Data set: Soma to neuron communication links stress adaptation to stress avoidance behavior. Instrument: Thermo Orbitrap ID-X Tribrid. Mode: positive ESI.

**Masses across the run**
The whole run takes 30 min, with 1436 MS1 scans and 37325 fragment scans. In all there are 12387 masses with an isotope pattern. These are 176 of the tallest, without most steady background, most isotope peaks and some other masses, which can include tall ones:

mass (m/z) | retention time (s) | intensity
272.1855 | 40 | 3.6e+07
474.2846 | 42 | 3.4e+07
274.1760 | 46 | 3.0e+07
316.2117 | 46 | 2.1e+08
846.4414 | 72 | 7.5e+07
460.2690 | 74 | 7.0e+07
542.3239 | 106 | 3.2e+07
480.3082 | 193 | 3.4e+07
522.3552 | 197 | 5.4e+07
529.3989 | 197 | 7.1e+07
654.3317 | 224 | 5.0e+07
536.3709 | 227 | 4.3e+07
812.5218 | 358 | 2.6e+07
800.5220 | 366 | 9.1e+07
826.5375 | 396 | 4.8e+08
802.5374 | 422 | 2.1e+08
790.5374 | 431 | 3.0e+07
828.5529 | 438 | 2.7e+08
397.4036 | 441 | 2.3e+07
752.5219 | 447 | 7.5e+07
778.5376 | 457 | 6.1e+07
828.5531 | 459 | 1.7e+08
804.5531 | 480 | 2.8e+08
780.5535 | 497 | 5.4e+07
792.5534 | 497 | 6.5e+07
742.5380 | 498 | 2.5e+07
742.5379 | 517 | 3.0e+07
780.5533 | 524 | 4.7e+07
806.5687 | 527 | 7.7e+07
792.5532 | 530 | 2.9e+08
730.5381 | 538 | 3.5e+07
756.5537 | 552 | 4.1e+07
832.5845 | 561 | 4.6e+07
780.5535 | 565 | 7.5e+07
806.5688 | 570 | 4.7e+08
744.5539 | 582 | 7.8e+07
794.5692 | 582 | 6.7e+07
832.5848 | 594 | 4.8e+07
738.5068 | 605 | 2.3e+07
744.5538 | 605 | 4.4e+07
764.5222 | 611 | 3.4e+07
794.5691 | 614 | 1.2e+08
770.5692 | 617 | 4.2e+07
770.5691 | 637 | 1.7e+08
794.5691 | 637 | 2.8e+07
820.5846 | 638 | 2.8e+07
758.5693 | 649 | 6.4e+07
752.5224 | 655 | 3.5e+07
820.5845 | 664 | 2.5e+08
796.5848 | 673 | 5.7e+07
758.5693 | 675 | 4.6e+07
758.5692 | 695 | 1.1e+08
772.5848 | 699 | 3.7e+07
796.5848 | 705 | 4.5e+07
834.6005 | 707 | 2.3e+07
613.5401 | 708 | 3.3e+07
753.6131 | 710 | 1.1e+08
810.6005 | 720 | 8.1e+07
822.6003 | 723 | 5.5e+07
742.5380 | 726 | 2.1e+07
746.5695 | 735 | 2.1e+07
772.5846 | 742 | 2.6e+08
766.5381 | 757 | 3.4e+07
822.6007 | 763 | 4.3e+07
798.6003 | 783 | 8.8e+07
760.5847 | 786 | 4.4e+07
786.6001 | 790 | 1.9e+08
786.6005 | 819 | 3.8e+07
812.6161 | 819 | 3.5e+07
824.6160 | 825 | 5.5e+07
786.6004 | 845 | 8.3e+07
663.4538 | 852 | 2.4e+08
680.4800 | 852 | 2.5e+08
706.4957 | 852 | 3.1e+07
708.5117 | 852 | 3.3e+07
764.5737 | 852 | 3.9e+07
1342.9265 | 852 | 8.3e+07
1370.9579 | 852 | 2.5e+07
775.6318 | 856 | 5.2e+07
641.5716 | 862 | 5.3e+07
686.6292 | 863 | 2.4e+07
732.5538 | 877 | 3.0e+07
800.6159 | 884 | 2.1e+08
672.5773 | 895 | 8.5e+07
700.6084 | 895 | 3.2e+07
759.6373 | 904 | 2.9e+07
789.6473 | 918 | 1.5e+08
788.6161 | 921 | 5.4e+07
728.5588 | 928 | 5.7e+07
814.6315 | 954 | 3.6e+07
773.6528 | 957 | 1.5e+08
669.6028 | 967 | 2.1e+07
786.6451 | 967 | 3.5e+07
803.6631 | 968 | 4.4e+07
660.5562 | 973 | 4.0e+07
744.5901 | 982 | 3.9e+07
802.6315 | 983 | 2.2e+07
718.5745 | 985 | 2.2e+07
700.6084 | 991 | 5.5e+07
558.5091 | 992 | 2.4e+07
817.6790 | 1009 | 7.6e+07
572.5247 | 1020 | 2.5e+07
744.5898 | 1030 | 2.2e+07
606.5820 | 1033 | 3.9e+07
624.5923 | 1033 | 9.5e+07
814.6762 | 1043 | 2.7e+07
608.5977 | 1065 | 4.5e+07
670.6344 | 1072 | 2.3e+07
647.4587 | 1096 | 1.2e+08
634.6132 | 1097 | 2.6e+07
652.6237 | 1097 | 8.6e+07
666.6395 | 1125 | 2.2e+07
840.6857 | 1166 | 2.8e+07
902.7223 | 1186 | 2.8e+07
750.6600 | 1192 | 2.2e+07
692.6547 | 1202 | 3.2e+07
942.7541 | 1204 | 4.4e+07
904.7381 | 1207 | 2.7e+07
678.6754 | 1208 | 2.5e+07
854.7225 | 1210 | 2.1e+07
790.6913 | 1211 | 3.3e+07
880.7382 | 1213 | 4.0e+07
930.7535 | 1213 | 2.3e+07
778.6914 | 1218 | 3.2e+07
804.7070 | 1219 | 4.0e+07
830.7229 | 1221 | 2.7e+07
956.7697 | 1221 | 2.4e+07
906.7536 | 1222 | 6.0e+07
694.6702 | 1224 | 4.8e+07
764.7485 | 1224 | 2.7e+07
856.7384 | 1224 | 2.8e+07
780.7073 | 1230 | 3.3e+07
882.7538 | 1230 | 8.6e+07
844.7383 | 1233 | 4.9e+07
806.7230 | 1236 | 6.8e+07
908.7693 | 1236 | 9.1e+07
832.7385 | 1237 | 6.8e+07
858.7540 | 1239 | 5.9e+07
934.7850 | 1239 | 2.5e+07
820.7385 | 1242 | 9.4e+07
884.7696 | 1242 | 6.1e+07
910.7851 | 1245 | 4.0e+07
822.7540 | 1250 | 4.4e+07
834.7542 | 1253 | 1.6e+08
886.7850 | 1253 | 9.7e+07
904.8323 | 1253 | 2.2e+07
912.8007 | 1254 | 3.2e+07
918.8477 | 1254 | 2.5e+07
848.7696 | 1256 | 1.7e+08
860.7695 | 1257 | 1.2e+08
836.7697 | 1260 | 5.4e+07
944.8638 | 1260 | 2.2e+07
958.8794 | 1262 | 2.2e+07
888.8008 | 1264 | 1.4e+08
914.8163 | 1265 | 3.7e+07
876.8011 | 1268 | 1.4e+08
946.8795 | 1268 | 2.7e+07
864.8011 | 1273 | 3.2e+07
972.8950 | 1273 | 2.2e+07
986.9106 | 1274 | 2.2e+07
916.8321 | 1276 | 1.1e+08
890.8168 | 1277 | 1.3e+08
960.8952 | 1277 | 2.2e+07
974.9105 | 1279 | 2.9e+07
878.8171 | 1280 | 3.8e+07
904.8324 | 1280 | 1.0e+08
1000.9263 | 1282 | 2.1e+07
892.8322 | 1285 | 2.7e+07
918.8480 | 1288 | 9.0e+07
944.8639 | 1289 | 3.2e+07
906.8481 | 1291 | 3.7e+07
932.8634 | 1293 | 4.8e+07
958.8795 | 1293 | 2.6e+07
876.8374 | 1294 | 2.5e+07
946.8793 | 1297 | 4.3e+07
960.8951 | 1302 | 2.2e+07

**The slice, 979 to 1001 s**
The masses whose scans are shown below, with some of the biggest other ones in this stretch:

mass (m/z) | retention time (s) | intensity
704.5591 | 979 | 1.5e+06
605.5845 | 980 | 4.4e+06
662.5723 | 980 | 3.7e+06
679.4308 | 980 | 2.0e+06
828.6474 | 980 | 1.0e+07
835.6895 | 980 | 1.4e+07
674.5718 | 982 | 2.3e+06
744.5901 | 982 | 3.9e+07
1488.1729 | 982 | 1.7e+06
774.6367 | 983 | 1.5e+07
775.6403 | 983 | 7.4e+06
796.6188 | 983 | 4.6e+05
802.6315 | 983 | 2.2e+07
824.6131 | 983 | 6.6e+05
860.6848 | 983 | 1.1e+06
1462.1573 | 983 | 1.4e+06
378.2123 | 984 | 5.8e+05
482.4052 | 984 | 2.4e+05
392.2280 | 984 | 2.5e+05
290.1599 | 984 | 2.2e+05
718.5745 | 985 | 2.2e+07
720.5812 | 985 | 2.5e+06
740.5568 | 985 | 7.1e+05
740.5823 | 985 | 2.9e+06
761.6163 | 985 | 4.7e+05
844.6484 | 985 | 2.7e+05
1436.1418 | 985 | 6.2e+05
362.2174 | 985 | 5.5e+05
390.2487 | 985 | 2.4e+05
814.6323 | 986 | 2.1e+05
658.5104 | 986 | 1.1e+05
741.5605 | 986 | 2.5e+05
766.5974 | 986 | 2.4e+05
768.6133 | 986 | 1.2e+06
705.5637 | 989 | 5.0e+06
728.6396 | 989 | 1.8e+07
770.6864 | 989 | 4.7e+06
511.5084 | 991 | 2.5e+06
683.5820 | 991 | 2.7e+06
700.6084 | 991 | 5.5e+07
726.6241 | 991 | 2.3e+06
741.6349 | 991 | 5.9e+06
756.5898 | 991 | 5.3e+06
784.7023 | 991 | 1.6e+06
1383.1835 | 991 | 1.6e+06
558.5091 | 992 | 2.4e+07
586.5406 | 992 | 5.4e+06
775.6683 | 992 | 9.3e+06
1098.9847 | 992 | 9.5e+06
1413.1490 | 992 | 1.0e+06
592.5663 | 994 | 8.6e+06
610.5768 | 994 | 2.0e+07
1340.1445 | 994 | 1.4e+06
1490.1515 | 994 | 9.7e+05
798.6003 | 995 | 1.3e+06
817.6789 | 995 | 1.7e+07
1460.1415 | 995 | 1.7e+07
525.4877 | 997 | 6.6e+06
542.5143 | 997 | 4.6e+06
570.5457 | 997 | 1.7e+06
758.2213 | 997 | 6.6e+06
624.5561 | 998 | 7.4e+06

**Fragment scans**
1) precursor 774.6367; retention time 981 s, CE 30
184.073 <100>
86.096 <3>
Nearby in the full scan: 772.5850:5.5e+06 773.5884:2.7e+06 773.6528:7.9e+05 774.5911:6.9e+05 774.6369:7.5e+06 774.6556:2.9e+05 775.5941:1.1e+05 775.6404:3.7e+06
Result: ether phosphatidylcholine; PC O-36:1; C44H88NO7P; [M+H]+.
Peak assignments:
  184.073: C5H15NO4P+

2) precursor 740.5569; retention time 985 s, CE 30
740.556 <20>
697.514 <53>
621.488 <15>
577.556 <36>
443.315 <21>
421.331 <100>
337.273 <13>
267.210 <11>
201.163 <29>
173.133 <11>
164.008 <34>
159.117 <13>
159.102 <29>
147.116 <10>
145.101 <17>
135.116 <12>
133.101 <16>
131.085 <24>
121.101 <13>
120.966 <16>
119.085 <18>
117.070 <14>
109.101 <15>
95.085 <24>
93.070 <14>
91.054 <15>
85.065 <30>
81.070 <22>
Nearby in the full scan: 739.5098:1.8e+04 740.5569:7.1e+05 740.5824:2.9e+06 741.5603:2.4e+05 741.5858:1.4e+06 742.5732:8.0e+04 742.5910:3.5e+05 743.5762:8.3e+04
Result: Likely the lipid PE O-35:1 (C40H80NO7P, [M+Na]+). (p = 0.78) The spectrum may be mixed.
Peak assignments:
  81.070: C6H9+
  85.065: C5H9O+
  91.054: C7H7+
  93.070: C7H9+
  95.085: C7H11+
  109.101: C8H13+
  117.070: C9H9+
  119.085: C9H11+
  121.101: C9H13+
  131.085: C10H11+
  133.101: C10H13+
  135.116: C10H15+
  145.101: C11H13+
  147.116: C11H15+
  159.102: C8H15O3+
  159.117: C12H15+
  164.008: C2H8NNaO4P+
  173.133: C13H17+
  201.163: C15H21+
  267.210: C20H27+
  337.273: C21H37O3+
  421.331: C26H45O4+
  577.556: C38H73O3+
  621.488: C37H68NO4P+•
  697.514: C38H75NaO7P+ (C2H5N lost)
  740.556: C40H80NNaO7P+ precursor

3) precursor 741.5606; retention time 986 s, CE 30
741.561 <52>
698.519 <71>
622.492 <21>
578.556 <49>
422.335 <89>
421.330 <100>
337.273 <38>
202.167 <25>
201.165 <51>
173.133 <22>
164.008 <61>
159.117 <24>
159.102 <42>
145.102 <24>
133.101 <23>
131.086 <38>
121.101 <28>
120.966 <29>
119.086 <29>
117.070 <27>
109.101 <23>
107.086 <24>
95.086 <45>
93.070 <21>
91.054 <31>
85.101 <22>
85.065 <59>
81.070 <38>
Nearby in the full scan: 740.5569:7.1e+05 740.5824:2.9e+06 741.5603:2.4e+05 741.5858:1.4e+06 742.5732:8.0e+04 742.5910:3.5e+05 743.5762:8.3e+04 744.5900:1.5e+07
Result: Likely the lipid PE O-35:1 (C40H80NO7P, [M+Na]+). What was isolated is the M+1 isotope of that ion. (p = 0.73) The spectrum may be mixed.

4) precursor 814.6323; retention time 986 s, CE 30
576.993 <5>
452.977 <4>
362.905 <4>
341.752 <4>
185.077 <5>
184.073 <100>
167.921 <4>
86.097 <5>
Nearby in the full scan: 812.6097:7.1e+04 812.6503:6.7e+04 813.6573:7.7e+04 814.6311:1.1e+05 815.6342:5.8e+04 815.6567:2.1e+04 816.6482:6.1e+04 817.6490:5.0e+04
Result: phosphatidylcholine; PC 38:2; C46H88NO8P; [M+H]+.
Peak assignments:
  86.097: C5H12N+
  184.073: C5H15NO4P+

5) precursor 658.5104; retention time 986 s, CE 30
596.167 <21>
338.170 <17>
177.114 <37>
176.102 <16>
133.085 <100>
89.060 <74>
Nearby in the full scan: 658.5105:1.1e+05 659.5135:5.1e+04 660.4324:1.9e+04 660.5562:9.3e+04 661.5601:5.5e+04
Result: Composition C33H72NO11+; not identified further. (p = 0.96). Likely class: Organooxygen compounds. This scan alone may not settle the call.
Peak assignments:
  89.060: C4H9O2+
  133.085: C6H13O3+
  177.114: C11H15NO+•

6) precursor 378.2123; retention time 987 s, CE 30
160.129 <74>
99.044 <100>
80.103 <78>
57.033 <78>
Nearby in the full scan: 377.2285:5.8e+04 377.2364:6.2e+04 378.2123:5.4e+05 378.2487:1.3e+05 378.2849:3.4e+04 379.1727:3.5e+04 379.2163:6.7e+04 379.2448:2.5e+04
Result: Composition C17H32NO8+; not identified further. This scan alone may not settle the call. (p = 0.91).
Peak assignments:
  57.033: C3H5O+
  99.044: C5H7O2+

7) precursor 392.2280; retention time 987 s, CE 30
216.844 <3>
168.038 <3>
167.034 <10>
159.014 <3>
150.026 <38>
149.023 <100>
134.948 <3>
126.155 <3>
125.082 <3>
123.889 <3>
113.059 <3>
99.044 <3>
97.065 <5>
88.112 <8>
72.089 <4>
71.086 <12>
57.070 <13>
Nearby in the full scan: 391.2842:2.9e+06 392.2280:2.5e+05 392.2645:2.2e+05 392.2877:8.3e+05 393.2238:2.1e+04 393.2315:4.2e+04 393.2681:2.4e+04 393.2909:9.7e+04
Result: Tentative composition C18H34NO8+. The call may need more than this one scan. (p = 0.72) The spectrum may be mixed.
Peak assignments:
  57.070: C4H9+
  71.086: C5H11+
  97.065: C6H9O+
  149.023: C8H5O3+
  167.034: C8H7O4+

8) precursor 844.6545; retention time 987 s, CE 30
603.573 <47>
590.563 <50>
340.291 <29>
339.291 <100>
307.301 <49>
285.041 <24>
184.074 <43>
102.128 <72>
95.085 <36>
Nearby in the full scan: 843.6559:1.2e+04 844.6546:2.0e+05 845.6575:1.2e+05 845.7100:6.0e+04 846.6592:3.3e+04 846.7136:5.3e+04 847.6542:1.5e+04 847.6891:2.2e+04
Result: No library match. No confident formula. Low-mass fragments fit 102.128 C6H16N+, 95.085 C7H11+.

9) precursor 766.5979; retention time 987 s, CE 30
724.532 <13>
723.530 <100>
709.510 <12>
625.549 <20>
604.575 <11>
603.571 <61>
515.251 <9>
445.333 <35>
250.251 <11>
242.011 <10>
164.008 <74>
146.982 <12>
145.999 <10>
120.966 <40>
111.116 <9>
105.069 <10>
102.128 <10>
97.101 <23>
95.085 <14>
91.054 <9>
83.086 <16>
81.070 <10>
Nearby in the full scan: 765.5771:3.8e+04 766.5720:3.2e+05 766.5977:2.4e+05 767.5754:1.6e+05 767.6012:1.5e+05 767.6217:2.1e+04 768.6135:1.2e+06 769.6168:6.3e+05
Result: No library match. No confident formula. Low-mass fragments fit 111.116 C8H15+, 105.069 C8H9+, 97.101 C7H13+, 95.085 C7H11+, 91.054 C7H7+, 83.086 C6H11+, 81.070 C6H9+. The spectrum may be mixed.

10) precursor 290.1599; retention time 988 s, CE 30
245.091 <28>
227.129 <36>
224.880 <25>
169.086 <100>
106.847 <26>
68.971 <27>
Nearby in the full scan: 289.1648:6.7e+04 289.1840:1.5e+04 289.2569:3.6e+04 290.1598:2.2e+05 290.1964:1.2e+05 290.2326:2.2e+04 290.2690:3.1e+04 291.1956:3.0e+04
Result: Composition C13H24NO6+; not identified further. This scan alone may not settle the call.

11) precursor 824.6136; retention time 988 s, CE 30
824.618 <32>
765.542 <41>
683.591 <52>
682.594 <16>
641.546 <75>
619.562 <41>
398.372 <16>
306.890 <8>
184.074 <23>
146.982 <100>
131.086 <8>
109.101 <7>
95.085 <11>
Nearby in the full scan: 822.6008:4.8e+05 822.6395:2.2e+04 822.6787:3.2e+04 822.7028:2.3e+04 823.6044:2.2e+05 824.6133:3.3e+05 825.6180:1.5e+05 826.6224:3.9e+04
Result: Tentative composition C45H88NNaO8P+. (p = 0.80). Likely class: Glycerophospholipids. This scan alone may not settle the call.
Peak assignments:
  95.085: C7H11+
  109.101: C8H13+
  131.086: C10H11+
  146.982: C2H5NaO4P+
  619.562: C38H76NaO4+
  641.546: C40H74NaO4+
  824.618: C45H88NNaO8P+ precursor

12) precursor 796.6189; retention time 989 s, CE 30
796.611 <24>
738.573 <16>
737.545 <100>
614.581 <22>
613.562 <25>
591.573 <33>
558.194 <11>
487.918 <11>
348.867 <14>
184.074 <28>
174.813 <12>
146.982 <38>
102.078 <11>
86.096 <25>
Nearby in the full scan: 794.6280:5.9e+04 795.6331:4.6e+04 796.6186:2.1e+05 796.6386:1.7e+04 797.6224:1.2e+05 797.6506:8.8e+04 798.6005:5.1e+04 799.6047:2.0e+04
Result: Tentative composition C44H88NNaO7P+. (p = 0.80). Likely class: Glycerophospholipids.
Peak assignments:
  86.096: C5H12N+
  146.982: C2H5NaO4P+
  591.573: C42H73N+•
  737.545: C41H79NaO7P+ (C3H9N lost)
  796.611: C44H88NNaO7P+ precursor

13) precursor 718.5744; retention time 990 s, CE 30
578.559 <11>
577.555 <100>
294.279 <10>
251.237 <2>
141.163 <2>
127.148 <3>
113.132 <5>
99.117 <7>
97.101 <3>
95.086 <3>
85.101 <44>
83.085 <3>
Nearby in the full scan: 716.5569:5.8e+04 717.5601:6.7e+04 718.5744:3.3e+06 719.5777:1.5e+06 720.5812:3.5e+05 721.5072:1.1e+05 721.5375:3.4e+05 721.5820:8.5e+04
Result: Appears at about the same time as scan 2, and the two masses fit one molecule, C40H80NO7P, as [M+Na]+ there and [M+H]+ here. Tentatively the lipid PE O-35:1 (C40H80NO7P, [M+H]+). (p = 0.50).
Peak assignments:
  85.101: C6H13+
  99.117: C7H15+
  113.132: C8H17+
  294.279: C19H36NO+
  577.555: C38H73O3+

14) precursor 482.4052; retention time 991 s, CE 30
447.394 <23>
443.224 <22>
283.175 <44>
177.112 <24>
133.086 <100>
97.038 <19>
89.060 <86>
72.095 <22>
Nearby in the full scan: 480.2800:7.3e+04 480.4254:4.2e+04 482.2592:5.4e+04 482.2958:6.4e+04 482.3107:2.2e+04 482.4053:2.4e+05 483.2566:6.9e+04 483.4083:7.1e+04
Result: [M+NH4]+ of C25H52O7; a weak lead is CCCCCCCCCCCCCOCCOCCOCCOCCOCCOCCO or something close to it. (p = 0.52). Likely class: Organooxygen compounds.
Peak assignments:
  283.175: C12H27O7+
Ranked candidates for C25H52O7 [M+NH4]+:
  CCCCCCCCCCCCCOCCOCCOCCOCCOCCOCCO 0.44
  something else 0.56

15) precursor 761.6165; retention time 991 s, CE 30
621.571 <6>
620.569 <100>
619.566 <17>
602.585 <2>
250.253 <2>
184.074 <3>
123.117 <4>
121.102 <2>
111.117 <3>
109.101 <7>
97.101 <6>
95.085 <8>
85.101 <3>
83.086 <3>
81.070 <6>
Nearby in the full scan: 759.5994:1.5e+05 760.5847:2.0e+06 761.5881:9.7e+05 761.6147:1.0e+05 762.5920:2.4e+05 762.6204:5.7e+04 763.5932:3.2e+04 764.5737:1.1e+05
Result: Tentative composition C42H86N2O7P+. The spectrum may be mixed.

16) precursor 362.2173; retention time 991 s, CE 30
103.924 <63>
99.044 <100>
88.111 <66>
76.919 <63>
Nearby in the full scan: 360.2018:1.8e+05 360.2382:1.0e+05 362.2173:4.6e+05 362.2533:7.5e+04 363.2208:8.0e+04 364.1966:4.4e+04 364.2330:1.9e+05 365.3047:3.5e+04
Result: Tentative composition C17H32NO7+. This scan alone may not settle the call. (p = 0.78).
Peak assignments:
  88.111: C5H14N+
  99.044: C5H7O2+

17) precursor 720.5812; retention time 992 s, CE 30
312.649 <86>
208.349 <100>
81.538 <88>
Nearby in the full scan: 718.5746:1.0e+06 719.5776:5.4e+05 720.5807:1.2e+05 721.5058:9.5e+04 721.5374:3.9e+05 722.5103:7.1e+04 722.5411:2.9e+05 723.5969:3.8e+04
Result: Tentative composition C40H81NO7P+. What was isolated is the M+2 isotope of that ion.

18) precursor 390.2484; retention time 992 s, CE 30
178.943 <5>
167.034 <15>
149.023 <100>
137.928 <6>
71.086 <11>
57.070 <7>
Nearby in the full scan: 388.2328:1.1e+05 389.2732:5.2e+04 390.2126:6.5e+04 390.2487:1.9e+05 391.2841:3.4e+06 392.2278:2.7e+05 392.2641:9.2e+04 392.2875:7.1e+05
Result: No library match. No confident formula. Low-mass fragments fit 71.086 C5H11+, 57.070 C4H9+.

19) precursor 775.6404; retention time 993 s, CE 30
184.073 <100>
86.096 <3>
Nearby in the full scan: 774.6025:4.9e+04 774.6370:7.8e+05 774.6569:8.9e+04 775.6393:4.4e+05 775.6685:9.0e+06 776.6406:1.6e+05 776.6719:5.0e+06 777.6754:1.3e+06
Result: [M+H]+ of PC O-36:1, C44H88NO7P. What was isolated is the M+1 isotope of that ion. (p = 0.93) The spectrum may be mixed.

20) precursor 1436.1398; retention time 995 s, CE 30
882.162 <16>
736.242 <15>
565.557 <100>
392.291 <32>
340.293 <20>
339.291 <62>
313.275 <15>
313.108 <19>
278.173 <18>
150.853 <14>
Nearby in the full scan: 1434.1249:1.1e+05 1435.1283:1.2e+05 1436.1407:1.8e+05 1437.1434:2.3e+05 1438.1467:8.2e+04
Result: Tentative composition C80H161N2O14P2+. This ion alone may not settle the call. Much of the strong signal is not assigned to this ion.

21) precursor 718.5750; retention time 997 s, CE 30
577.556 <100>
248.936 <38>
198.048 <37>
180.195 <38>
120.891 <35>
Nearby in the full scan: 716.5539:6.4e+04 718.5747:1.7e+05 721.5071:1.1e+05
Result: Appears at about the same time as scan 2, and the two masses fit one molecule, C40H80NO7P, as [M+Na]+ there and [M+H]+ here. That would make the ion C40H81NO7P+.

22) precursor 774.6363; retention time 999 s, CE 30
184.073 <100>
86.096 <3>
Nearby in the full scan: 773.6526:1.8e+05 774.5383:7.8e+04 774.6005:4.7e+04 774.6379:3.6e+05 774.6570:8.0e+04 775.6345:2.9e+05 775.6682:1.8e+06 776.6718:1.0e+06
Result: [M+H]+ of PC O-36:1, C44H88NO7P. (p = 0.99).
Peak assignments:
  184.073: C5H15NO4P+

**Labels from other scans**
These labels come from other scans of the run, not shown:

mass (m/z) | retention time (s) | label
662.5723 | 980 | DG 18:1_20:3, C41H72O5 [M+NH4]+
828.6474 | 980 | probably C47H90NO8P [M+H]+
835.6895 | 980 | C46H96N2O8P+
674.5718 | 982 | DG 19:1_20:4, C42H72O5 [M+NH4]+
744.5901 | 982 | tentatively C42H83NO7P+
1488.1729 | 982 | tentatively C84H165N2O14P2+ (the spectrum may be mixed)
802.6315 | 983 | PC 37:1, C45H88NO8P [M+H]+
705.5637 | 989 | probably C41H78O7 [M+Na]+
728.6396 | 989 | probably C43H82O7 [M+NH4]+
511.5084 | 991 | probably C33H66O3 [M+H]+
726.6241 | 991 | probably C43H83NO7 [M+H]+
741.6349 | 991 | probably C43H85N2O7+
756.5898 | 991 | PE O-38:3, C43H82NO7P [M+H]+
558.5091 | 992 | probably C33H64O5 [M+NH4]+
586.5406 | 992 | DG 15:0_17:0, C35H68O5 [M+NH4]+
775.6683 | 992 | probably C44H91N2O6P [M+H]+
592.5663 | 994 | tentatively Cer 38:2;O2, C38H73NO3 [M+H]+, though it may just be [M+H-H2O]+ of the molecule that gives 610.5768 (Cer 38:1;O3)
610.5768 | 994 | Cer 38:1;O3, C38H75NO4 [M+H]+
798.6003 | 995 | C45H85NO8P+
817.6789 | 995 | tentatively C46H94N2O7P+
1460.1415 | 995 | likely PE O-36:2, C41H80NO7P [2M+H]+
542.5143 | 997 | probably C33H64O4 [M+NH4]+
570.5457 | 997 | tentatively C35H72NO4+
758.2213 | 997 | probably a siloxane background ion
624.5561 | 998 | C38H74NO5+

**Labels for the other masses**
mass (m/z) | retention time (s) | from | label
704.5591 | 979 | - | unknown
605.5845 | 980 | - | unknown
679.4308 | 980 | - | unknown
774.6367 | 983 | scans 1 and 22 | PC O-36:1, C44H88NO7P [M+H]+
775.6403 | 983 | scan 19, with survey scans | probably an isotope peak of 774.6367
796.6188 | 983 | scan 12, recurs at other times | tentatively C44H88NNaO7P+ (perhaps background, or a peak's tail)
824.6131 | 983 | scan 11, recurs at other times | tentatively C45H88NNaO8P+ (perhaps background, or a peak's tail)
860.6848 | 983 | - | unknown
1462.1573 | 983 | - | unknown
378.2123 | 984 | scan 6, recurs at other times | probably C17H32NO8+ (perhaps background, or a peak's tail)
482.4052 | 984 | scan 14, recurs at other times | tentatively CCCCCCCCCCCCCOCCOCCOCCOCCOCCOCCO or an isomer, C25H52O7 [M+NH4]+, usually a lab contaminant (perhaps background, or a peak's tail)
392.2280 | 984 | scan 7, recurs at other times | tentatively C18H34NO8+ (the spectrum may be mixed) (perhaps background, or a peak's tail)
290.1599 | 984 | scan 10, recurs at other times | probably C13H24NO6+ (perhaps background, or a peak's tail)
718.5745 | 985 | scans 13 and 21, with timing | probably [M+H]+ of the molecule that gives 740.5568 (likely PE O-35:1)
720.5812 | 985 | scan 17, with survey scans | probably an isotope peak of 718.5745
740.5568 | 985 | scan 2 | likely PE O-35:1, C40H80NO7P [M+Na]+ (the spectrum may be mixed)
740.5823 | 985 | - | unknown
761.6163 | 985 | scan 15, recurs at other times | tentatively C42H86N2O7P+ (the spectrum may be mixed) (perhaps background, or a peak's tail)
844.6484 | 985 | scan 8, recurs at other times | unknown (perhaps background, or a peak's tail)
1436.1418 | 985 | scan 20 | tentatively C80H161N2O14P2+ (the spectrum may be mixed)
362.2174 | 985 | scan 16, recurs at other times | tentatively C17H32NO7+ (perhaps background, or a peak's tail)
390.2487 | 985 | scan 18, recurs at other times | unknown (perhaps background, or a peak's tail)
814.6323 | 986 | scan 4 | PC 38:2, C46H88NO8P [M+H]+
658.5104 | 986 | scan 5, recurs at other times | probably C33H72NO11+ (perhaps background, or a peak's tail)
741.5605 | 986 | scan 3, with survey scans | probably an isotope peak of 740.5568
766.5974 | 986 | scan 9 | unknown
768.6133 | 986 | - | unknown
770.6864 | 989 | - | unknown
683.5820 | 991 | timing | probably [M+H]+ of the molecule that gives 705.5637 (C41H78O7)
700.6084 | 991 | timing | probably [M+NH4]+ of the molecule that gives 705.5637 (C41H78O7)
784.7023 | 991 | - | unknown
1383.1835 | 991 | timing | probably [2M+NH4]+ of the molecule that gives 705.5637 (C41H78O7)
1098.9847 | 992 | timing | probably [2M+NH4]+ of the molecule that gives 558.5091 (C33H64O5)
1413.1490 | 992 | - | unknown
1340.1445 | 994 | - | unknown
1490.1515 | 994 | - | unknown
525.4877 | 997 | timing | probably [M+H]+ of the molecule that gives 542.5143 (C33H64O4)

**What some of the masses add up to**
- At 985 s, 2 masses probably come from one molecule, likely PE O-35:1 (C40H80NO7P): 740.5568 [M+Na]+ and 718.5745 [M+H]+.
- At 989 s, 4 masses probably come from one molecule, C41H78O7: 705.5637 [M+Na]+, 683.5820 [M+H]+, 700.6084 [M+NH4]+ and 1383.1835 [2M+NH4]+.
- At 992 s, 2 masses probably come from one molecule, C33H64O5: 558.5091 [M+NH4]+ and 1098.9847 [2M+NH4]+.
- At 997 s, 2 masses probably come from one molecule, C33H64O4: 542.5143 [M+NH4]+ and 525.4877 [M+H]+.